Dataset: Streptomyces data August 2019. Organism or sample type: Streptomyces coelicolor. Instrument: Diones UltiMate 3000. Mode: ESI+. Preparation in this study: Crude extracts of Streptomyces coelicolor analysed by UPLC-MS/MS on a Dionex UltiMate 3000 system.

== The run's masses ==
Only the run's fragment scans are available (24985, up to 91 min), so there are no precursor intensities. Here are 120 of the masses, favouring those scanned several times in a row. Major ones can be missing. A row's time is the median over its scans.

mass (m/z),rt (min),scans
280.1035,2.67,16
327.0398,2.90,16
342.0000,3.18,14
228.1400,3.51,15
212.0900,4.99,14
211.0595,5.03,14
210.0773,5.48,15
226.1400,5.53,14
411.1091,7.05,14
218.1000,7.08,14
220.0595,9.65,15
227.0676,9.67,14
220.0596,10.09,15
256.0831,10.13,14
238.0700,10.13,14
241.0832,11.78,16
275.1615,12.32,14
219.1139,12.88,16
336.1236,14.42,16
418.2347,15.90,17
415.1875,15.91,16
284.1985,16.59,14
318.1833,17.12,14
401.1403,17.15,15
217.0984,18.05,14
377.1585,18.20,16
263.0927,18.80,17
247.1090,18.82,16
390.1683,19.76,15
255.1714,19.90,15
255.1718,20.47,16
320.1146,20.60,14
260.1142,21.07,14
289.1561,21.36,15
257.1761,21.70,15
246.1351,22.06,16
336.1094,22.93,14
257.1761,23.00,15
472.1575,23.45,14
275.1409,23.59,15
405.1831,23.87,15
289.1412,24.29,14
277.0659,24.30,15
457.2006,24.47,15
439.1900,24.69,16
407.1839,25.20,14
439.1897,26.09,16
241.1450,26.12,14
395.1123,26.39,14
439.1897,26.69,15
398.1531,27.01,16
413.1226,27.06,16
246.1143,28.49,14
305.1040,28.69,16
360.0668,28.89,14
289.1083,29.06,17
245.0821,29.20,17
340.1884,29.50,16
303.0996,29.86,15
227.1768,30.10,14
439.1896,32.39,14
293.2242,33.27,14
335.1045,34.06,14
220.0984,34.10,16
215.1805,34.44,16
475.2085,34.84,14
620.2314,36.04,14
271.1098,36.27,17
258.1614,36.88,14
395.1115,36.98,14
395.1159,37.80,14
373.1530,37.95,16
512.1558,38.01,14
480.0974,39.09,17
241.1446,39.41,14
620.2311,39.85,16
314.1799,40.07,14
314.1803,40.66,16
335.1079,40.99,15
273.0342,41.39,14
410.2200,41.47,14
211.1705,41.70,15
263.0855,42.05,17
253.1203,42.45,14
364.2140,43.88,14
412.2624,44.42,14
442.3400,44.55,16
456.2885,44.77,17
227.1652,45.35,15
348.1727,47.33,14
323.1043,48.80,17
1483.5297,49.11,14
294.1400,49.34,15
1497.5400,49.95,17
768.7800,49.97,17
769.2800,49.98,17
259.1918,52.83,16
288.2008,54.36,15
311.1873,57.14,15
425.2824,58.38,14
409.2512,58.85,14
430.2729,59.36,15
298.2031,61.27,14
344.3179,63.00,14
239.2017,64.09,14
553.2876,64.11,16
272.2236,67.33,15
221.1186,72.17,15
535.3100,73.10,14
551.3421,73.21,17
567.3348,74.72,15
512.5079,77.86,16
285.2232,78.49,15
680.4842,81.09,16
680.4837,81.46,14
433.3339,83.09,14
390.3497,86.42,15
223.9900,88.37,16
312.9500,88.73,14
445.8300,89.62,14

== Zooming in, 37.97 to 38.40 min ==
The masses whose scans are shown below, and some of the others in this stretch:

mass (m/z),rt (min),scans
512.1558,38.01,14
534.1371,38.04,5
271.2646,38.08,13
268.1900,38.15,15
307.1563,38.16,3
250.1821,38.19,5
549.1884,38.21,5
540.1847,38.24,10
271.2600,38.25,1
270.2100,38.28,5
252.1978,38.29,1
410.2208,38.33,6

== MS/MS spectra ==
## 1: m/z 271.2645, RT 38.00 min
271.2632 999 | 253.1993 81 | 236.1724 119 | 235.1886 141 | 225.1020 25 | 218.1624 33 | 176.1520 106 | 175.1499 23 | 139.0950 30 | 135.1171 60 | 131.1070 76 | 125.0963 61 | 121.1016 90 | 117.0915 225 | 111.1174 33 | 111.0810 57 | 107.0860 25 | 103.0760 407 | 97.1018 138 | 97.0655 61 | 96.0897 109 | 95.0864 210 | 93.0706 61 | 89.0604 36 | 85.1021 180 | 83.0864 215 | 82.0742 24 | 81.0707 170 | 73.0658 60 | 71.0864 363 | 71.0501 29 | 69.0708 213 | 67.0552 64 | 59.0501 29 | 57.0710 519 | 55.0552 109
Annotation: Likely formula C17H34O2 ([M+H]+, ion C17H35O2+). Class: Fatty Acyls.
Ranked candidates for C17H34O2 [M+H]+:
- Methyl hexadecanoate, CCCCCCCCCCCCCCCC(=O)OC 37%
- none of these 63%
Peak formulas, by exact mass:
- 271.2632 precursor
- 135.1171 C10H15+
- 131.1070 C7H15O2+ (loss of C10H20)
- 125.0963 C8H13O+
- 121.1016 C9H13+
- 117.0915 C6H13O2+ (loss of C11H22)
- 111.1174 C8H15+ (loss of C9H20O2)
- 111.0810 C7H11O+
- 107.0860 C8H11+
- 103.0760 C5H11O2+ (loss of C12H24)
- 97.1018 C7H13+ (loss of C10H22O2)
- 97.0655 C6H9O+
- 95.0864 C7H11+
- 93.0706 C7H9+
- 85.1021 C6H13+ (loss of C11H22O2)
- 83.0864 C6H11+ (loss of C11H24O2)
- 81.0707 C6H9+
- 73.0658 C4H9O+ (loss of C13H26O)
- 71.0864 C5H11+
- 71.0501 C4H7O+
- 69.0708 C5H9+
- 67.0552 C5H7+
- 59.0501 C3H7O+
- 57.0710 C4H9+
- 55.0552 C4H7+

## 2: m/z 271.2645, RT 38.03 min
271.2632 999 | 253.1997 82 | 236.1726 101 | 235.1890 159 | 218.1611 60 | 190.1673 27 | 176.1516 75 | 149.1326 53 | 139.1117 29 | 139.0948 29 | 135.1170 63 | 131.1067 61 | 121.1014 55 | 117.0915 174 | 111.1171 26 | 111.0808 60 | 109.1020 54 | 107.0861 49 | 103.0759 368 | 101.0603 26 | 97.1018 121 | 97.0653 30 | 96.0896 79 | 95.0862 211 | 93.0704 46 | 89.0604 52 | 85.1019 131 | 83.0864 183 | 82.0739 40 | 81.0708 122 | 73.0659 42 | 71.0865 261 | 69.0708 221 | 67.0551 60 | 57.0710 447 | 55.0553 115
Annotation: Likely formula C17H34O2 ([M+H]+, ion C17H35O2+). Class: Fatty Acyls.
Ranked candidates for C17H34O2 [M+H]+:
- Methyl hexadecanoate, CCCCCCCCCCCCCCCC(=O)OC 37%
- none of these 63%
Peak formulas, by exact mass:
- 271.2632 precursor
- 149.1326 C11H17+
- 139.1117 C9H15O+
- 135.1170 C10H15+
- 131.1067 C7H15O2+ (loss of C10H20)
- 121.1014 C9H13+
- 117.0915 C6H13O2+ (loss of C11H22)
- 111.1171 C8H15+ (loss of C9H20O2)
- 111.0808 C7H11O+
- 109.1020 C8H13+
- 107.0861 C8H11+
- 103.0759 C5H11O2+ (loss of C12H24)
- 101.0603 C5H9O2+ (loss of C12H26)
- 97.1018 C7H13+ (loss of C10H22O2)
- 97.0653 C6H9O+
- 95.0862 C7H11+
- 93.0704 C7H9+
- 85.1019 C6H13+ (loss of C11H22O2)
- 83.0864 C6H11+ (loss of C11H24O2)
- 81.0708 C6H9+
- 73.0659 C4H9O+ (loss of C13H26O)
- 71.0865 C5H11+
- 69.0708 C5H9+
- 67.0551 C5H7+
- 57.0710 C4H9+
- 55.0553 C4H7+

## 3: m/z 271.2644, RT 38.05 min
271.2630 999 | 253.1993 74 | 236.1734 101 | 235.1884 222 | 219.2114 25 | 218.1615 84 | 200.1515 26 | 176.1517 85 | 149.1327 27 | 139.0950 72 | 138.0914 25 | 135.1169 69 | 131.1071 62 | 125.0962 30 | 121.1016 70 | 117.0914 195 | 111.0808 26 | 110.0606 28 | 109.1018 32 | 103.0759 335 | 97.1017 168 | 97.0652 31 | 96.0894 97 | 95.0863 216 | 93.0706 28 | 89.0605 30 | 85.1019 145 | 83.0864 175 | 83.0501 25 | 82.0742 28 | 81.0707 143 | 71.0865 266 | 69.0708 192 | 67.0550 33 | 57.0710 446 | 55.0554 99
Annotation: Likely formula C17H34O2 ([M+H]+, ion C17H35O2+). Class: Fatty Acyls.
Ranked candidates for C17H34O2 [M+H]+:
- Methyl hexadecanoate, CCCCCCCCCCCCCCCC(=O)OC 37%
- none of these 63%
Peak formulas, by exact mass:
- 271.2630 precursor
- 219.2114 C16H27+
- 149.1327 C11H17+
- 135.1169 C10H15+
- 131.1071 C7H15O2+ (loss of C10H20)
- 125.0962 C8H13O+
- 121.1016 C9H13+
- 117.0914 C6H13O2+ (loss of C11H22)
- 111.0808 C7H11O+
- 109.1018 C8H13+
- 103.0759 C5H11O2+ (loss of C12H24)
- 97.1017 C7H13+ (loss of C10H22O2)
- 97.0652 C6H9O+
- 95.0863 C7H11+
- 93.0706 C7H9+
- 85.1019 C6H13+ (loss of C11H22O2)
- 83.0864 C6H11+ (loss of C11H24O2)
- 83.0501 C5H7O+
- 81.0707 C6H9+
- 71.0865 C5H11+
- 69.0708 C5H9+
- 67.0550 C5H7+
- 57.0710 C4H9+
- 55.0554 C4H7+

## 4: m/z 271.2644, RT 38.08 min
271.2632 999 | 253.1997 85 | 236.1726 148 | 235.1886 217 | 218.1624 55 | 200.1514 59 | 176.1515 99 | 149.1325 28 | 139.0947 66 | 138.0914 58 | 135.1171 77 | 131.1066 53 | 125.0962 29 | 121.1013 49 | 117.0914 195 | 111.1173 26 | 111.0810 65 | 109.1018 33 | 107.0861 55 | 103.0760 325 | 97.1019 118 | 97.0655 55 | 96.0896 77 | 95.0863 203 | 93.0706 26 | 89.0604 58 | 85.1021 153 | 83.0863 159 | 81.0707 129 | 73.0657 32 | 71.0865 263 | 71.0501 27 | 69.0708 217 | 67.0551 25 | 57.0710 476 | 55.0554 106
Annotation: Likely formula C17H34O2 ([M+H]+, ion C17H35O2+). Class: Fatty Acyls.
Ranked candidates for C17H34O2 [M+H]+:
- Methyl hexadecanoate, CCCCCCCCCCCCCCCC(=O)OC 37%
- none of these 63%
Peak formulas, by exact mass:
- 271.2632 precursor
- 149.1325 C11H17+
- 135.1171 C10H15+
- 131.1066 C7H15O2+ (loss of C10H20)
- 125.0962 C8H13O+
- 121.1013 C9H13+
- 117.0914 C6H13O2+ (loss of C11H22)
- 111.1173 C8H15+ (loss of C9H20O2)
- 111.0810 C7H11O+
- 109.1018 C8H13+
- 107.0861 C8H11+
- 103.0760 C5H11O2+ (loss of C12H24)
- 97.1019 C7H13+ (loss of C10H22O2)
- 97.0655 C6H9O+
- 95.0863 C7H11+
- 93.0706 C7H9+
- 85.1021 C6H13+ (loss of C11H22O2)
- 83.0863 C6H11+ (loss of C11H24O2)
- 81.0707 C6H9+
- 73.0657 C4H9O+ (loss of C13H26O)
- 71.0865 C5H11+
- 71.0501 C4H7O+
- 69.0708 C5H9+
- 67.0551 C5H7+
- 57.0710 C4H9+

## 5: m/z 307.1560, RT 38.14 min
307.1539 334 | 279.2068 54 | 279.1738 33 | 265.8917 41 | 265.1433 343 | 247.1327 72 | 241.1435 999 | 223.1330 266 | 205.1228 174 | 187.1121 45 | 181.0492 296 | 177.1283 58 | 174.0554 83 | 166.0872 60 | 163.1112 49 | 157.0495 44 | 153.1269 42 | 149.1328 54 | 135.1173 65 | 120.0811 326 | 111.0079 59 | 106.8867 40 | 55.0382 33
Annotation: Mass differences fit C2H2O to 265.1433. By mass alone: 149.1328 C11H17+, 135.1173 C10H15+, 120.0811 C8H10N+, 111.0079 C5H3O3+. Commonly read as 120.0811 (phenylalanine immonium), though other structures fit.

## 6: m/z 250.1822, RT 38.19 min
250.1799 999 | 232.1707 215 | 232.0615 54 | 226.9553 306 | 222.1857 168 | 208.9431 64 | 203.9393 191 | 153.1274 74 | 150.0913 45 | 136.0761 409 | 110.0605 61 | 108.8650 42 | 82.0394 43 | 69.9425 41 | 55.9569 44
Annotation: Ion formula C15H24NO2+; adduct and structure open.
Peak formulas, by exact mass:
- 250.1799 precursor
- 232.1707 C15H22NO+ (loss of H2O)
- 222.1857 C14H24NO+ (loss of CO)
- 153.1274 C10H17O+ (loss of C5H7NO)
- 150.0913 C9H12NO+ (loss of C6H12O)
- 136.0761 C8H10NO+ (loss of C7H14O)
- 110.0605 C6H8NO+ (loss of C9H16O)

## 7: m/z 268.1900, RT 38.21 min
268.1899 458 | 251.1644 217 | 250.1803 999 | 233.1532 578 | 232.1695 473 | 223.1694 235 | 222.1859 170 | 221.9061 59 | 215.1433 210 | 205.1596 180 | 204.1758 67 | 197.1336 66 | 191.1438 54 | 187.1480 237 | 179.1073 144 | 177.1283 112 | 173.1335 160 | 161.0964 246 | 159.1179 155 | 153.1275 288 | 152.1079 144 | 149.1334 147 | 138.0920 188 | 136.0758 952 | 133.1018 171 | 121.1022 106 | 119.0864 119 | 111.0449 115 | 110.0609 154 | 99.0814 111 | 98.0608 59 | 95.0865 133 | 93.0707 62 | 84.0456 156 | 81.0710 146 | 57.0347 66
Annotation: Ion formula probably C15H26NO3+.
Peak formulas, by exact mass:
- 268.1899 precursor
- 251.1644 C15H23O3+ (loss of NH3)
- 250.1803 C15H24NO2+ (loss of H2O)
- 233.1532 C15H21O2+ (loss of H2O + NH3)
- 232.1695 C15H22NO+ (loss of 2 H2O)
- 223.1694 C14H23O2+ (loss of CH3NO)
- 222.1859 C14H24NO+ (loss of CH2O2)
- 215.1433 C15H19O+ (loss of 2 H2O + NH3)
- 205.1596 C14H21O+ (loss of CH5NO2)
- 204.1758 C14H22N+ (loss of CH2O2 + H2O)
- 197.1336 C15H17+
- 191.1438 C13H19O+ (loss of C2H7NO2)
- 187.1480 C14H19+
- 179.1073 C11H15O2+ (loss of C4H11NO)
- 177.1283 C12H17O+ (loss of C3H9NO2)
- 173.1335 C13H17+
- 159.1179 C12H15+
- 153.1275 C10H17O+ (loss of C5H9NO2)
- 152.1079 C9H14NO+ (loss of C6H12O2)
- 149.1334 C11H17+ (loss of C4H9NO3)
- 138.0920 C8H12NO+ (loss of C7H14O2)
- 136.0758 C8H10NO+ (loss of C7H16O2)
- 133.1018 C10H13+ (loss of C5H13NO3)
- 121.1022 C9H13+ (loss of C6H13NO3)
- 119.0864 C9H11+ (loss of C6H15NO3)
- 111.0449 C6H7O2+ (loss of C9H19NO)
- 110.0609 C6H8NO+ (loss of C9H18O2)
- 99.0814 C6H11O+ (loss of C9H15NO2)
- 98.0608 C5H8NO+ (loss of C10H18O2)
- 95.0865 C7H11+ (loss of C8H15NO3)
- 93.0707 C7H9+ (loss of C8H17NO3)
- 84.0456 C4H6NO+ (loss of C11H20O2)
- 81.0710 C6H9+ (loss of C9H17NO3)

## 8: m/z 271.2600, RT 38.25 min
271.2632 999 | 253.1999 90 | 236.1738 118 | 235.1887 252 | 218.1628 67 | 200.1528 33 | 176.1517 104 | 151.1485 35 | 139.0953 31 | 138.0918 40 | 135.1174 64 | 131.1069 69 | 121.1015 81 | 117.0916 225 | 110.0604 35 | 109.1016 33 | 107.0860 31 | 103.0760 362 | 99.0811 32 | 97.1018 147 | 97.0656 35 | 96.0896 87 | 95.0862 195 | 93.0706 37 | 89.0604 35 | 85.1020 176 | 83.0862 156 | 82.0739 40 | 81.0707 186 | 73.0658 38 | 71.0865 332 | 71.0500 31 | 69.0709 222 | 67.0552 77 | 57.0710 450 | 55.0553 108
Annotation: By mass alone: 71.0865 C5H11+, 71.0500 C4H7O+, 69.0709 C5H9+, 67.0552 C5H7+, 55.0553 C4H7+.

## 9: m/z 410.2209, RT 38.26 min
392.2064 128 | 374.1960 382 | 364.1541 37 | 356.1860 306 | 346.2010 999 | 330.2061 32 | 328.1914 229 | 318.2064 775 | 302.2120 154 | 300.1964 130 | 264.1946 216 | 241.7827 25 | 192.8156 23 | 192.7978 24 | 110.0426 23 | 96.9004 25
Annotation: Likely formula C21H31NO7 ([M+H]+, ion C21H32NO7+).
Peak formulas, by exact mass:
- 392.2064 C21H30NO6+ (loss of H2O)
- 374.1960 C21H28NO5+ (loss of 2 H2O)
- 356.1860 C21H26NO4+ (loss of 3 H2O)
- 346.2010 C20H28NO4+ (loss of CH2O2 + H2O)
- 328.1914 C20H26NO3+
- 318.2064 C19H28NO3+ (loss of C2H4O4)
- 302.2120 C19H28NO2+ (loss of C2H4O5)
- 300.1964 C19H26NO2+ (loss of C2H6O5)

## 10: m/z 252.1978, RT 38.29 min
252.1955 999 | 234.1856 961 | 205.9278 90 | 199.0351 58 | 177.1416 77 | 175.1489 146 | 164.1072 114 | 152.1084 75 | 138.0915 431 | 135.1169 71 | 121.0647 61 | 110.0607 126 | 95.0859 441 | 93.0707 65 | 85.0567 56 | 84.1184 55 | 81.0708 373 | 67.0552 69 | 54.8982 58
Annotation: Ion formula C15H26NO2+; adduct and structure open.
Peak formulas, by exact mass:
- 252.1955 precursor
- 234.1856 C15H24NO+ (loss of H2O)
- 175.1489 C13H19+ (loss of C2H7NO2)
- 164.1072 C10H14NO+ (loss of C5H12O)
- 152.1084 C9H14NO+ (loss of C6H12O)
- 138.0915 C8H12NO+ (loss of C7H14O)
- 135.1169 C10H15+ (loss of C5H11NO2)
- 121.0647 C8H9O+ (loss of C7H17NO)
- 110.0607 C6H8NO+ (loss of C9H18O)
- 95.0859 C7H11+ (loss of C8H15NO2)
- 93.0707 C7H9+ (loss of C8H17NO2)
- 81.0708 C6H9+ (loss of C9H17NO2)
- 67.0552 C5H7+ (loss of C10H19NO2)

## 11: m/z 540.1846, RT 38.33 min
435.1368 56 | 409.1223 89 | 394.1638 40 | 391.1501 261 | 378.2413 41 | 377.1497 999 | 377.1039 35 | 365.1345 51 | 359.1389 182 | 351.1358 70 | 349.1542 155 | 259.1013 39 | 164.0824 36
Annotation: Ion formula probably C27H30N3O7S+.
Peak formulas, by exact mass:
- 409.1223 C22H21N2O4S+ (loss of C5H9NO3)
- 377.1497 C22H21N2O4+ (loss of C5H9NO3S)
- 359.1389 C22H19N2O3+ (loss of C5H11NO4S)
- 351.1358 C20H19N2O4+ (loss of C7H11NO3S)
- 349.1542 C21H21N2O3+ (loss of C6H9NO4S)

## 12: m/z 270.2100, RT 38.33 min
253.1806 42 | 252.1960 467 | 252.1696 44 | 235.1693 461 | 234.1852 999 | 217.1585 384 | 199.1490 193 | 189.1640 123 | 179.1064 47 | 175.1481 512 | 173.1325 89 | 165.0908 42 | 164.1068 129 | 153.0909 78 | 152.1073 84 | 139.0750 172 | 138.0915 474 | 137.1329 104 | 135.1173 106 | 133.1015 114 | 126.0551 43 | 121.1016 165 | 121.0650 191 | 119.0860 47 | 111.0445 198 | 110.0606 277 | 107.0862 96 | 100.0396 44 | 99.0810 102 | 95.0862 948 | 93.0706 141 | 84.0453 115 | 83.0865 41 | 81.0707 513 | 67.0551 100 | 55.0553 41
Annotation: Ion formula probably C15H28NO3+.
Peak formulas, by exact mass:
- 253.1806 C15H25O3+ (loss of NH3)
- 252.1960 C15H26NO2+ (loss of H2O)
- 235.1693 C15H23O2+ (loss of H2O + NH3)
- 234.1852 C15H24NO+ (loss of 2 H2O)
- 217.1585 C15H21O+ (loss of 2 H2O + NH3)
- 199.1490 C15H19+
- 189.1640 C14H21+
- 175.1481 C13H19+
- 173.1325 C13H17+
- 153.0909 C9H13O2+ (loss of C6H15NO)
- 152.1073 C9H14NO+ (loss of C6H14O2)
- 139.0750 C8H11O2+ (loss of C7H17NO)
- 138.0915 C8H12NO+ (loss of C7H16O2)
- 137.1329 C10H17+ (loss of C5H11NO3)
- 135.1173 C10H15+ (loss of C5H13NO3)
- 133.1015 C10H13+
- 126.0551 C6H8NO2+ (loss of C9H20O)
- 121.1016 C9H13+ (loss of C6H15NO3)
- 121.0650 C8H9O+
- 119.0860 C9H11+
- 111.0445 C6H7O2+ (loss of C9H21NO)
- 110.0606 C6H8NO+ (loss of C9H20O2)
- 107.0862 C8H11+ (loss of C7H17NO3)
- 100.0396 C4H6NO2+ (loss of C11H22O)
- 99.0810 C6H11O+ (loss of C9H17NO2)
- 95.0862 C7H11+ (loss of C8H17NO3)
- 93.0706 C7H9+ (loss of C8H19NO3)
- 84.0453 C4H6NO+ (loss of C11H22O2)
- 83.0865 C6H11+ (loss of C9H17NO3)
- 81.0707 C6H9+ (loss of C9H19NO3)
- 67.0551 C5H7+
- 55.0553 C4H7+

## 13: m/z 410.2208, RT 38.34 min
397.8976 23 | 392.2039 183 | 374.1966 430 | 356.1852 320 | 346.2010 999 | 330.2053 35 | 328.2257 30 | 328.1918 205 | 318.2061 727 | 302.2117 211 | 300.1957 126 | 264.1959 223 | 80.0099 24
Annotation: Likely formula C21H31NO7 ([M+H]+, ion C21H32NO7+).
Peak formulas, by exact mass:
- 374.1966 C21H28NO5+ (loss of 2 H2O)
- 356.1852 C21H26NO4+ (loss of 3 H2O)
- 346.2010 C20H28NO4+ (loss of CH2O2 + H2O)
- 328.1918 C20H26NO3+
- 318.2061 C19H28NO3+ (loss of C2H4O4)
- 302.2117 C19H28NO2+ (loss of C2H4O5)
- 300.1957 C19H26NO2+ (loss of C2H6O5)
- 264.1959 C16H26NO2+ (loss of C5H6O5)

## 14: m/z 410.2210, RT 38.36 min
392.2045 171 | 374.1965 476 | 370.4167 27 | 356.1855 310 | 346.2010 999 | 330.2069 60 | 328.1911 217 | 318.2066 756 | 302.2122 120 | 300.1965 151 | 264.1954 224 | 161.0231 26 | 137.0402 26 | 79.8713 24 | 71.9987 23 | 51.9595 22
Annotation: Likely formula C21H31NO7 ([M+H]+, ion C21H32NO7+).
Peak formulas, by exact mass:
- 374.1965 C21H28NO5+ (loss of 2 H2O)
- 356.1855 C21H26NO4+ (loss of 3 H2O)
- 346.2010 C20H28NO4+ (loss of CH2O2 + H2O)
- 330.2069 C20H28NO3+ (loss of CH4O4)
- 328.1911 C20H26NO3+
- 318.2066 C19H28NO3+ (loss of C2H4O4)
- 302.2122 C19H28NO2+ (loss of C2H4O5)
- 300.1965 C19H26NO2+ (loss of C2H6O5)
- 264.1954 C16H26NO2+ (loss of C5H6O5)

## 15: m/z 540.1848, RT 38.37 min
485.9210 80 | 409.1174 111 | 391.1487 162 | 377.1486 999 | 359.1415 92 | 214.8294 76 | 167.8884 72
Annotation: Ion formula probably C27H30N3O7S+.
Peak formulas, by exact mass:
- 391.1487 C23H23N2O2S+ (loss of C4H7NO5)

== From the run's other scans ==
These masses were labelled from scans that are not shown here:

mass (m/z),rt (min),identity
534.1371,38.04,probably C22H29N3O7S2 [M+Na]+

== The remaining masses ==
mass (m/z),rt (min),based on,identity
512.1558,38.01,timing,probably [M+H]+ of the molecule that gives 534.1371 (C22H29N3O7S2)
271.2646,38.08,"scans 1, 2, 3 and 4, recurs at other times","probably C17H34O2 [M+H]+ (perhaps background, or a peak's tail)"
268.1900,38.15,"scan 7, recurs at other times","tentatively C15H26NO3+ (perhaps background, or a peak's tail)"
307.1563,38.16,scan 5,not assigned
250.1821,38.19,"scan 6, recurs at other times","C15H24NO2+ (perhaps background, or a peak's tail)"
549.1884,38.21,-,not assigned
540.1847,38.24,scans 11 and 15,tentatively C27H30N3O7S+
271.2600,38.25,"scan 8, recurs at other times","not assigned (perhaps background, or a peak's tail)"
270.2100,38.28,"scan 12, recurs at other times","tentatively C15H28NO3+ (perhaps background, or a peak's tail)"
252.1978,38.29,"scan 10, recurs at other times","C15H26NO2+ (perhaps background, or a peak's tail)"
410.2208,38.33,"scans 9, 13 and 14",probably C21H31NO7 [M+H]+

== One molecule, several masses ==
- At 38.04 min, 2 masses probably come from one molecule, C22H29N3O7S2: 534.1371 [M+Na]+ and 512.1558 [M+H]+.